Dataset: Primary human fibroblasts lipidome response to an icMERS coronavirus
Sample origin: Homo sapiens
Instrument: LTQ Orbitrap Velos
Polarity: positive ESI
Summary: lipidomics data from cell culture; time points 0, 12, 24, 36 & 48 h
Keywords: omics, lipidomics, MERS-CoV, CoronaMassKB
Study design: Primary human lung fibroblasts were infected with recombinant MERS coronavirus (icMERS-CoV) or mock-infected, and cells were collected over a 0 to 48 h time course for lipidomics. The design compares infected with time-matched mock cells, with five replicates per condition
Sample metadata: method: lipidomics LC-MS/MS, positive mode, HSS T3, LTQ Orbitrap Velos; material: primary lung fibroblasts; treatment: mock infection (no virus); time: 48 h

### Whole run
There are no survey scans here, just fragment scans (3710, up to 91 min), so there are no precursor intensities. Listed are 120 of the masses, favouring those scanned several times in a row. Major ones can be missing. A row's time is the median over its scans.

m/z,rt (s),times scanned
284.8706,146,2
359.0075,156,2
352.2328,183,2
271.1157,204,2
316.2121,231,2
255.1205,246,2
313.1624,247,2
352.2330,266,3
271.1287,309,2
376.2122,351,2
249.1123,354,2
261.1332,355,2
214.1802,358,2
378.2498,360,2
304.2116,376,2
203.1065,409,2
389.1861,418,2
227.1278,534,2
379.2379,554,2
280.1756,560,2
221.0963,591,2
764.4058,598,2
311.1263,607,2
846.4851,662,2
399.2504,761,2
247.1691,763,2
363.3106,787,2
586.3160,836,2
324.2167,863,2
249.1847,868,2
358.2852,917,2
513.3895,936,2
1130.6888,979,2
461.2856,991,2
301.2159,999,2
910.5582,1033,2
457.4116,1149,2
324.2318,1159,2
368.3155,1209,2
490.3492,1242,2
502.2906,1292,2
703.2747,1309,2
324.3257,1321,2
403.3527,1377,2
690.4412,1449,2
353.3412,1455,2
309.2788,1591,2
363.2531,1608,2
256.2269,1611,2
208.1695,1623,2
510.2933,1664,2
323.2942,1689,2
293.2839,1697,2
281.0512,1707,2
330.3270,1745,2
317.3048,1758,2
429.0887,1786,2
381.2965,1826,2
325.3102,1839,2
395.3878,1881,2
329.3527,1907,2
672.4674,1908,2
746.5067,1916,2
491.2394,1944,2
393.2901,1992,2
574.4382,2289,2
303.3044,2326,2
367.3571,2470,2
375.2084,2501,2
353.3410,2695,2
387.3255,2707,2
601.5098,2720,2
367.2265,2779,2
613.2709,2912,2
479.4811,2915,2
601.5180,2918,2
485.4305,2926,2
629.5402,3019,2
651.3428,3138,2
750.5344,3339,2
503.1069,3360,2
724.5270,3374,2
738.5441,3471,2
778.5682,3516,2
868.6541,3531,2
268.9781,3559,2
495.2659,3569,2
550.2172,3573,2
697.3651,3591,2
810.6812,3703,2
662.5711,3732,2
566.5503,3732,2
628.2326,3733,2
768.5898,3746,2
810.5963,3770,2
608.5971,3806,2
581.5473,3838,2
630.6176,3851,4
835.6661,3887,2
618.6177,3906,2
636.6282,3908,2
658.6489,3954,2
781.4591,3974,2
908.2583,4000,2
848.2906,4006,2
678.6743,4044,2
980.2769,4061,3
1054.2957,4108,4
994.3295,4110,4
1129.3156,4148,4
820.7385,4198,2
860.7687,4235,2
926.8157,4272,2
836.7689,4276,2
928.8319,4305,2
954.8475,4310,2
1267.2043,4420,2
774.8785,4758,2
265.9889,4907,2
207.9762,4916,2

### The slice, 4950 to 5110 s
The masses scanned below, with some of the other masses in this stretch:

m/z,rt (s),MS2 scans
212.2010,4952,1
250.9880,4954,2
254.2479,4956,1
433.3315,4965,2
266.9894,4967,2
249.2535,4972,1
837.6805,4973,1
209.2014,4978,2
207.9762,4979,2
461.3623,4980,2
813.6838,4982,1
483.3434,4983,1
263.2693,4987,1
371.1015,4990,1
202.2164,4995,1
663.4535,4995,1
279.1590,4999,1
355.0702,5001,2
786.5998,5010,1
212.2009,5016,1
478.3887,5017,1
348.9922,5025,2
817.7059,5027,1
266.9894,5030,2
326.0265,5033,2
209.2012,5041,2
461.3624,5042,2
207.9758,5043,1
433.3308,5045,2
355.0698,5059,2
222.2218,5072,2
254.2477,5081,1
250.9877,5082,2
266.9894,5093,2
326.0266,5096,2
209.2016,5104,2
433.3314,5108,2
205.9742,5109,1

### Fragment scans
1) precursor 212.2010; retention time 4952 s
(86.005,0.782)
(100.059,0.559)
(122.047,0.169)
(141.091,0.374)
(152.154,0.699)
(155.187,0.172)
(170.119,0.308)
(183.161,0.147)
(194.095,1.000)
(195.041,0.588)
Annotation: Best ion formula, uncertain: C13H26NO+. A better scan would help confirm this. Much of the strong signal is not assigned to this ion.

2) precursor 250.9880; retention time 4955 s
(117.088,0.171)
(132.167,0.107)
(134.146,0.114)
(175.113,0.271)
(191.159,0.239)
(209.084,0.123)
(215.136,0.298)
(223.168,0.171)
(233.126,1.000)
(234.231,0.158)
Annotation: Reads as inorganic or metal-containing ion. A better scan would help confirm this. (p = 0.78)

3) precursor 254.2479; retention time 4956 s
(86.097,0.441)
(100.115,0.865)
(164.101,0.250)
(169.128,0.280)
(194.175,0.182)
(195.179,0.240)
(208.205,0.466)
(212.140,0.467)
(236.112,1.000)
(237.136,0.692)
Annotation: Fragments with one fitting formula: 86.097 C5H12N+. Commonly read as 86.097 (leucine or isoleucine immonium), though other structures fit.

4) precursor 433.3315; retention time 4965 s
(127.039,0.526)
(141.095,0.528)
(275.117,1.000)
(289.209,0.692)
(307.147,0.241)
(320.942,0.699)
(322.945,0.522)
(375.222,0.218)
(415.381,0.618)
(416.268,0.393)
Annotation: Best ion formula, uncertain: C27H45O4+. A better scan would help confirm this. Much of the strong signal is not assigned to this ion.

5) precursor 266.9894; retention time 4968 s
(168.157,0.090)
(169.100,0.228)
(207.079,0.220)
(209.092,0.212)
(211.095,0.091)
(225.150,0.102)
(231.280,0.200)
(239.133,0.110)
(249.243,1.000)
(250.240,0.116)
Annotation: Reads as inorganic or metal-containing ion. A better scan would help confirm this. (p = 0.78)

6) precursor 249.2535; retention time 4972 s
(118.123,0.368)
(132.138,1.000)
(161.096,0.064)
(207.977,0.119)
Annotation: Fragments with one fitting formula: 132.138 C7H18NO+, 118.123 C6H16NO+.

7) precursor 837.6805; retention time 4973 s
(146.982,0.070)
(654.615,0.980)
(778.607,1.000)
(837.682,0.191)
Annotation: Likely the lipid SM 42:1;O2 (C47H95N2O6P, [M+Na]+). (p = 0.80).
Assigned peaks: m/z 146.982 C2H5NaO4P+; m/z 778.607 C44H86NNaO6P+; m/z 837.682 C47H95N2NaO6P+ (precursor)

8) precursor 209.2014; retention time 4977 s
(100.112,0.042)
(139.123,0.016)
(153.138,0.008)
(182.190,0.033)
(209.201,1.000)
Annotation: C13H25N2+; most likely C13H24N2 as [M+H]+. No structure assigned. (p = 0.82).
Assigned peaks: m/z 100.112 C6H14N+; m/z 139.123 C8H15N2+; m/z 153.138 C9H17N2+; m/z 182.190 C12H24N+; m/z 209.201 C13H25N2+ (precursor)

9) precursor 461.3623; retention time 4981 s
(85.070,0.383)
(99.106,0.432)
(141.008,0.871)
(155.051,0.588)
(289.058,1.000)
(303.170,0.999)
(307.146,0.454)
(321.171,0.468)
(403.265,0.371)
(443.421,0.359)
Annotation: Best ion formula, uncertain: C29H49O4+. A better scan would help confirm this. Much of the strong signal is not assigned to this ion.

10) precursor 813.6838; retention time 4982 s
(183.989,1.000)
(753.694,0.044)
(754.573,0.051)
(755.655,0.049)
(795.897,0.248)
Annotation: C47H94N2O6P+; most likely C47H93N2O6P as [M+H]+. No structure assigned. (p = 0.80) Class: Sphingolipids. A better scan would help confirm this.

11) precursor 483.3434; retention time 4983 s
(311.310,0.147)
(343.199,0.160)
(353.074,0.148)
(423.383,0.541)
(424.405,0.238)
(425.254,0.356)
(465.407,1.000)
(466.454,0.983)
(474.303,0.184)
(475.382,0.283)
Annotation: Best ion formula, uncertain: C29H48NaO4+. Another ion of the same compound would help confirm this.

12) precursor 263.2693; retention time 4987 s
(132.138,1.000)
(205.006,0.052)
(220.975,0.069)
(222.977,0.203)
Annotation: Best ion formula, uncertain: C14H35N2O2+. (p = 0.81).
Assigned peaks: m/z 132.138 C7H18NO+

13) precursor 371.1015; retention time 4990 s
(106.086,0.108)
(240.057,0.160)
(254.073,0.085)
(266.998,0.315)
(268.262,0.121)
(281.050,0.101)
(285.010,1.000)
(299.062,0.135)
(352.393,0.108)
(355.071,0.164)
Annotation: Fragments with one fitting formula: 106.086 C4H12NO2+.

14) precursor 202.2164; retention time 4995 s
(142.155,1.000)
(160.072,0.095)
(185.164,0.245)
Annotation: Best ion formula, uncertain: C12H28NO+. Much of the strong signal is not assigned to this ion.

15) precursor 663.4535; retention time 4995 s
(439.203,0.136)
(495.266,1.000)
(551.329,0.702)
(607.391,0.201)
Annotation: Likely Tris(2,4-di-tert-butylphenyl)phosphate, CC(C)(C)c1ccc(OP(=O)(Oc2ccc(C(C)(C)C)cc2C(C)(C)C)Oc2ccc(C(C)(C)C)cc2C(C)(C)C)c(C(C)(C)C)c1 (C42H63O4P, [M+H]+). (p = 0.80). Class: Organic phosphoric acids and derivatives.
Possible structures for C42H63O4P [M+H]+ (probability): Tris(2,4-di-tert-butylphenyl)phosphate, CC(C)(C)c1ccc(OP(=O)(Oc2ccc(C(C)(C)C)cc2C(C)(C)C)Oc2ccc(C(C)(C)C)cc2C(C)(C)C)c(C(C)(C)C)c1 80%; tris(3,5-ditert-butylphenyl) phosphate, CC(C)(C)c1cc(OP(=O)(Oc2cc(C(C)(C)C)cc(C(C)(C)C)c2)Oc2cc(C(C)(C)C)cc(C(C)(C)C)c2)cc(C(C)(C)C)c1 4%; other 16%
Assigned peaks: m/z 439.203 C26H32O4P+; m/z 495.266 C30H40O4P+; m/z 551.329 C34H48O4P+; m/z 607.391 C38H56O4P+

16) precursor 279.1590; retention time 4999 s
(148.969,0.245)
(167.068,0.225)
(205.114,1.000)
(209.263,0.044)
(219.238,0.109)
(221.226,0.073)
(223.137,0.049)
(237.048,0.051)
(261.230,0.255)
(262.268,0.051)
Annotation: Ion formula C16H23O4+; adduct and structure open. A better scan would help confirm this. Much of the strong signal is not assigned to this ion.

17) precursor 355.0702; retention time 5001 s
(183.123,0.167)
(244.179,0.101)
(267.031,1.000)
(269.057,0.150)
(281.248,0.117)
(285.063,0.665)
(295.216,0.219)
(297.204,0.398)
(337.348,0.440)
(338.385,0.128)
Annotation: Reads as siloxane background ion. A better scan would help confirm this. (p = 0.93)

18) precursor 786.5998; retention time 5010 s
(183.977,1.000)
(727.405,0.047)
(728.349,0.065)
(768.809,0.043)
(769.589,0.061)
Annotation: Best ion formula, uncertain: C44H85NO8P+. (p = 0.72) Class: Glycerophospholipids.

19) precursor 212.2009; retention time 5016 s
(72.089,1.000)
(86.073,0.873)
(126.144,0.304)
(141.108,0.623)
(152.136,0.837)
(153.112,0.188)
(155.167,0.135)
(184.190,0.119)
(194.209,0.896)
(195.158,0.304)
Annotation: Best ion formula, uncertain: C13H26NO+. Much of the strong signal is not assigned to this ion.

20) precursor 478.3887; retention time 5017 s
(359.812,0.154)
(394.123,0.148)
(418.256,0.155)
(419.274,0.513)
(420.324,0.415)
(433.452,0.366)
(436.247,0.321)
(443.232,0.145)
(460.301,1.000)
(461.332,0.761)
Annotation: Best ion formula, uncertain: C29H52NO4+. Much of the strong signal is not assigned to this ion.

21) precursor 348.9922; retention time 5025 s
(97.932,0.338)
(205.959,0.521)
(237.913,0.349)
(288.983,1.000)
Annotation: Reads as inorganic or metal-containing ion. (p = 0.65)

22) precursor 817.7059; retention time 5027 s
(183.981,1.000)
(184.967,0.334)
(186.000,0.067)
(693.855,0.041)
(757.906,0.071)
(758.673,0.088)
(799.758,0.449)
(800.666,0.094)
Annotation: Best ion formula, uncertain: C47H96N2O6P+. What was isolated is the M+2 isotope of that ion.

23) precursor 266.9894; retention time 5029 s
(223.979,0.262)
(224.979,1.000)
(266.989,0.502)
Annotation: Reads as inorganic or metal-containing ion. (p = 0.80)

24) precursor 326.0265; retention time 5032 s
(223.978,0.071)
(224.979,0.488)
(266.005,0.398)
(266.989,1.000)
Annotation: Neutral losses: C2H4O2 to 266.005. Tentative formulas, best first: C14H7F3NO5+, score 0.31.

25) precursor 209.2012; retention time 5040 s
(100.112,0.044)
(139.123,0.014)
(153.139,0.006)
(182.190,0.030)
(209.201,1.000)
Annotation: C13H25N2+; most likely C13H24N2 as [M+H]+. No structure assigned. (p = 0.82).
Assigned peaks: m/z 100.112 C6H14N+; m/z 139.123 C8H15N2+; m/z 153.139 C9H17N2+; m/z 182.190 C12H24N+; m/z 209.201 C13H25N2+ (precursor)

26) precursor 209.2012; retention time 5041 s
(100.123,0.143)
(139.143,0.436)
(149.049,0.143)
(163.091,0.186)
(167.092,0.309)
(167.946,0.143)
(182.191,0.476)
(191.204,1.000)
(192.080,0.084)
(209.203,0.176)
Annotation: Ion formula C13H25N2+; adduct and structure open. A better scan would help confirm this. Much of the strong signal is not assigned to this ion.

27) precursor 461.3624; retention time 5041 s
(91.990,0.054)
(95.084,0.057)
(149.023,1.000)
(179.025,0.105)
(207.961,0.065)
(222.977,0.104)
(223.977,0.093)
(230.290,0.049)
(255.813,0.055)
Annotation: C29H49O4+; most likely C29H48O4 as [M+H]+. No structure assigned. (p = 0.85). Class: Benzene and substituted derivatives.
Possible structures for C29H48O4 [M+H]+ (probability): 1-O-decyl 2-O-undecyl benzene-1,2-dicarboxylate, CCCCCCCCCCCOC(=O)c1ccccc1C(=O)OCCCCCCCCCC 15%; 2-henicosoxycarbonylbenzoic acid, CCCCCCCCCCCCCCCCCCCCCOC(=O)c1ccccc1C(=O)O 5%; 1-O-octyl 2-O-tridecyl benzene-1,2-dicarboxylate, CCCCCCCCCCCCCOC(=O)c1ccccc1C(=O)OCCCCCCCC 4%; other 76%
Assigned peaks: m/z 149.023 C8H5O3+

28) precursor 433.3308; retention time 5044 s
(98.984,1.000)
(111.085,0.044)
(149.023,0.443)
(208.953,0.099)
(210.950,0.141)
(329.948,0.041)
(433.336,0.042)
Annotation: Best ion formula, uncertain: C27H45O4+. Much of the strong signal is not assigned to this ion.

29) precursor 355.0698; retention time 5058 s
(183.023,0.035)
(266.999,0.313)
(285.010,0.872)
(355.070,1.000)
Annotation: Reads as siloxane background ion. (p = 0.95)

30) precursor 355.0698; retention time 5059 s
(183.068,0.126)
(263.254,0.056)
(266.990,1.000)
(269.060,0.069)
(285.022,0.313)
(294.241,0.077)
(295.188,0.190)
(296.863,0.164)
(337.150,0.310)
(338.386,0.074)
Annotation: Reads as siloxane background ion. A better scan would help confirm this. (p = 0.93)

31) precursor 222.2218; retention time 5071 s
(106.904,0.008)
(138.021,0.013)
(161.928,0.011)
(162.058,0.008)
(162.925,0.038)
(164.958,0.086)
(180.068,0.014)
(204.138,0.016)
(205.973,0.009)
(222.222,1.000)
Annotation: Best ion formula, uncertain: C15H28N+. A better scan would help confirm this.

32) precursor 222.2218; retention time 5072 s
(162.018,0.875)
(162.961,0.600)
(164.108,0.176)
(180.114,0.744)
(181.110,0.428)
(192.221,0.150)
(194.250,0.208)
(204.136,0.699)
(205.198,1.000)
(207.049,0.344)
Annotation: Best ion formula, uncertain: C15H28N+. A better scan would help confirm this. Much of the strong signal is not assigned to this ion.

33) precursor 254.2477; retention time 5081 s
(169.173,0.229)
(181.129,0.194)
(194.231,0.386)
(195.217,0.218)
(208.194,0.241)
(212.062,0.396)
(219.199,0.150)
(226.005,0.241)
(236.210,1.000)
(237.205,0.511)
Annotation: Best ion formula, uncertain: C16H32NO+. Much of the strong signal is not assigned to this ion.

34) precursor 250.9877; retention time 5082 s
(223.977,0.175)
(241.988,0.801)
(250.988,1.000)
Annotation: Reads as inorganic or metal-containing ion. (p = 0.80)

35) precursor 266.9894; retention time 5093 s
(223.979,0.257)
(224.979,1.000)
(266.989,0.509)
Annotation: Reads as inorganic or metal-containing ion. (p = 0.80)

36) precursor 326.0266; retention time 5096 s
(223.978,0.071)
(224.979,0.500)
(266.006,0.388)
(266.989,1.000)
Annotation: Neutral losses: C2H4O2 to 266.006. Tentative formulas, best first: C12H12N3O4S2+, score 0.63. The first would be C12H11N3O4S2 as [M+H]+. Assuming C12H12N3O4S2+: assigned ions: 266.989 C10H7N2O3S2+, 266.006 C10H8N3O2S2+, 224.979 C8H5N2O2S2+, 223.978 C4H6N3O4S2+.

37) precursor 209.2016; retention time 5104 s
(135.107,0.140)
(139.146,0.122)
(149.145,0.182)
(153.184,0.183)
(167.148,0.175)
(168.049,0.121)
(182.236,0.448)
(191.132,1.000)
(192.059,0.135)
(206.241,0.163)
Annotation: Ion formula C13H25N2+; adduct and structure open. A better scan would help confirm this. Much of the strong signal is not assigned to this ion.

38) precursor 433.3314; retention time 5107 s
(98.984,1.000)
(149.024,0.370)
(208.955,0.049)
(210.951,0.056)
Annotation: Best ion formula, uncertain: C27H45O4+. Much of the strong signal is not assigned to this ion.

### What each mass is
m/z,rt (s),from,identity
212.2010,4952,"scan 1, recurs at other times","tentatively C13H26NO+ (the spectrum may be mixed) (perhaps background, or a peak's tail)"
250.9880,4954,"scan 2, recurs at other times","probably an inorganic or metal-containing ion (perhaps background, or a peak's tail)"
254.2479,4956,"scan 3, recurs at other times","unknown (perhaps background, or a peak's tail)"
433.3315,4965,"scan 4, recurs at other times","tentatively C27H45O4+ (the spectrum may be mixed) (perhaps background, or a peak's tail)"
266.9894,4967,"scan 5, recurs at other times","probably an inorganic or metal-containing ion (perhaps background, or a peak's tail)"
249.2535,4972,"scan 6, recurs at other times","unknown (perhaps background, or a peak's tail)"
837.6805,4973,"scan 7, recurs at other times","likely SM 42:1;O2, C47H95N2O6P [M+Na]+ (perhaps background, or a peak's tail)"
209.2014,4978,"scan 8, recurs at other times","probably C13H24N2 [M+H]+ (perhaps background, or a peak's tail)"
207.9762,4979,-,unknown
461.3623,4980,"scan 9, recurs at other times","tentatively C29H49O4+ (the spectrum may be mixed) (perhaps background, or a peak's tail)"
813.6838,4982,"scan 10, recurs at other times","probably C47H93N2O6P [M+H]+ (perhaps background, or a peak's tail)"
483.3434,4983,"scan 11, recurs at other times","tentatively C29H48NaO4+ (perhaps background, or a peak's tail)"
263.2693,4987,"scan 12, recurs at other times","tentatively C14H35N2O2+ (perhaps background, or a peak's tail)"
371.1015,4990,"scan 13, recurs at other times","unknown (perhaps background, or a peak's tail)"
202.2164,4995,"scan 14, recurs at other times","tentatively C12H28NO+ (the spectrum may be mixed) (perhaps background, or a peak's tail)"
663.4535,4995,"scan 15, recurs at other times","likely Tris(2,4-di-tert-butylphenyl)phosphate, C42H63O4P [M+H]+, usually a lab contaminant (perhaps background, or a peak's tail)"
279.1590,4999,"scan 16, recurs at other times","probably C16H23O4+ (the spectrum may be mixed) (perhaps background, or a peak's tail)"
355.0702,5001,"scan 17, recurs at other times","probably a siloxane background ion (perhaps background, or a peak's tail)"
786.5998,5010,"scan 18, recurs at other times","tentatively C44H85NO8P+ (perhaps background, or a peak's tail)"
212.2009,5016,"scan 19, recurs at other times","tentatively C13H26NO+ (the spectrum may be mixed) (perhaps background, or a peak's tail)"
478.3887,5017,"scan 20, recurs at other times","tentatively C29H52NO4+ (the spectrum may be mixed) (perhaps background, or a peak's tail)"
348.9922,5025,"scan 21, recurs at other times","probably an inorganic or metal-containing ion (perhaps background, or a peak's tail)"
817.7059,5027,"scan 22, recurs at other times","perhaps an isotope peak of C47H96N2O6P+ (perhaps background, or a peak's tail)"
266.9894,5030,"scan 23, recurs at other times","probably an inorganic or metal-containing ion (perhaps background, or a peak's tail)"
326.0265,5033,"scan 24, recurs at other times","unknown (perhaps background, or a peak's tail)"
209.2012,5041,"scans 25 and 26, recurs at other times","probably C13H24N2 [M+H]+ (perhaps background, or a peak's tail)"
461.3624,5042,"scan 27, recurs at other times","probably C29H48O4 [M+H]+ (perhaps background, or a peak's tail)"
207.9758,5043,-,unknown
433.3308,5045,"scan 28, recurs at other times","tentatively C27H45O4+ (the spectrum may be mixed) (perhaps background, or a peak's tail)"
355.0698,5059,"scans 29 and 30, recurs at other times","probably a siloxane background ion (perhaps background, or a peak's tail)"
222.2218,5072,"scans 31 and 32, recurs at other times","tentatively C15H28N+ (perhaps background, or a peak's tail)"
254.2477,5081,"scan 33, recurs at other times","tentatively C16H32NO+ (the spectrum may be mixed) (perhaps background, or a peak's tail)"
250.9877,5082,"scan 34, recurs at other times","probably an inorganic or metal-containing ion (perhaps background, or a peak's tail)"
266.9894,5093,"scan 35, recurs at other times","probably an inorganic or metal-containing ion (perhaps background, or a peak's tail)"
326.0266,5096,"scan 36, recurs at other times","unknown (perhaps background, or a peak's tail)"
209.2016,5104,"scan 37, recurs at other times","probably C13H25N2+ (the spectrum may be mixed) (perhaps background, or a peak's tail)"
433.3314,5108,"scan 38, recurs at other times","tentatively C27H45O4+ (the spectrum may be mixed) (perhaps background, or a peak's tail)"
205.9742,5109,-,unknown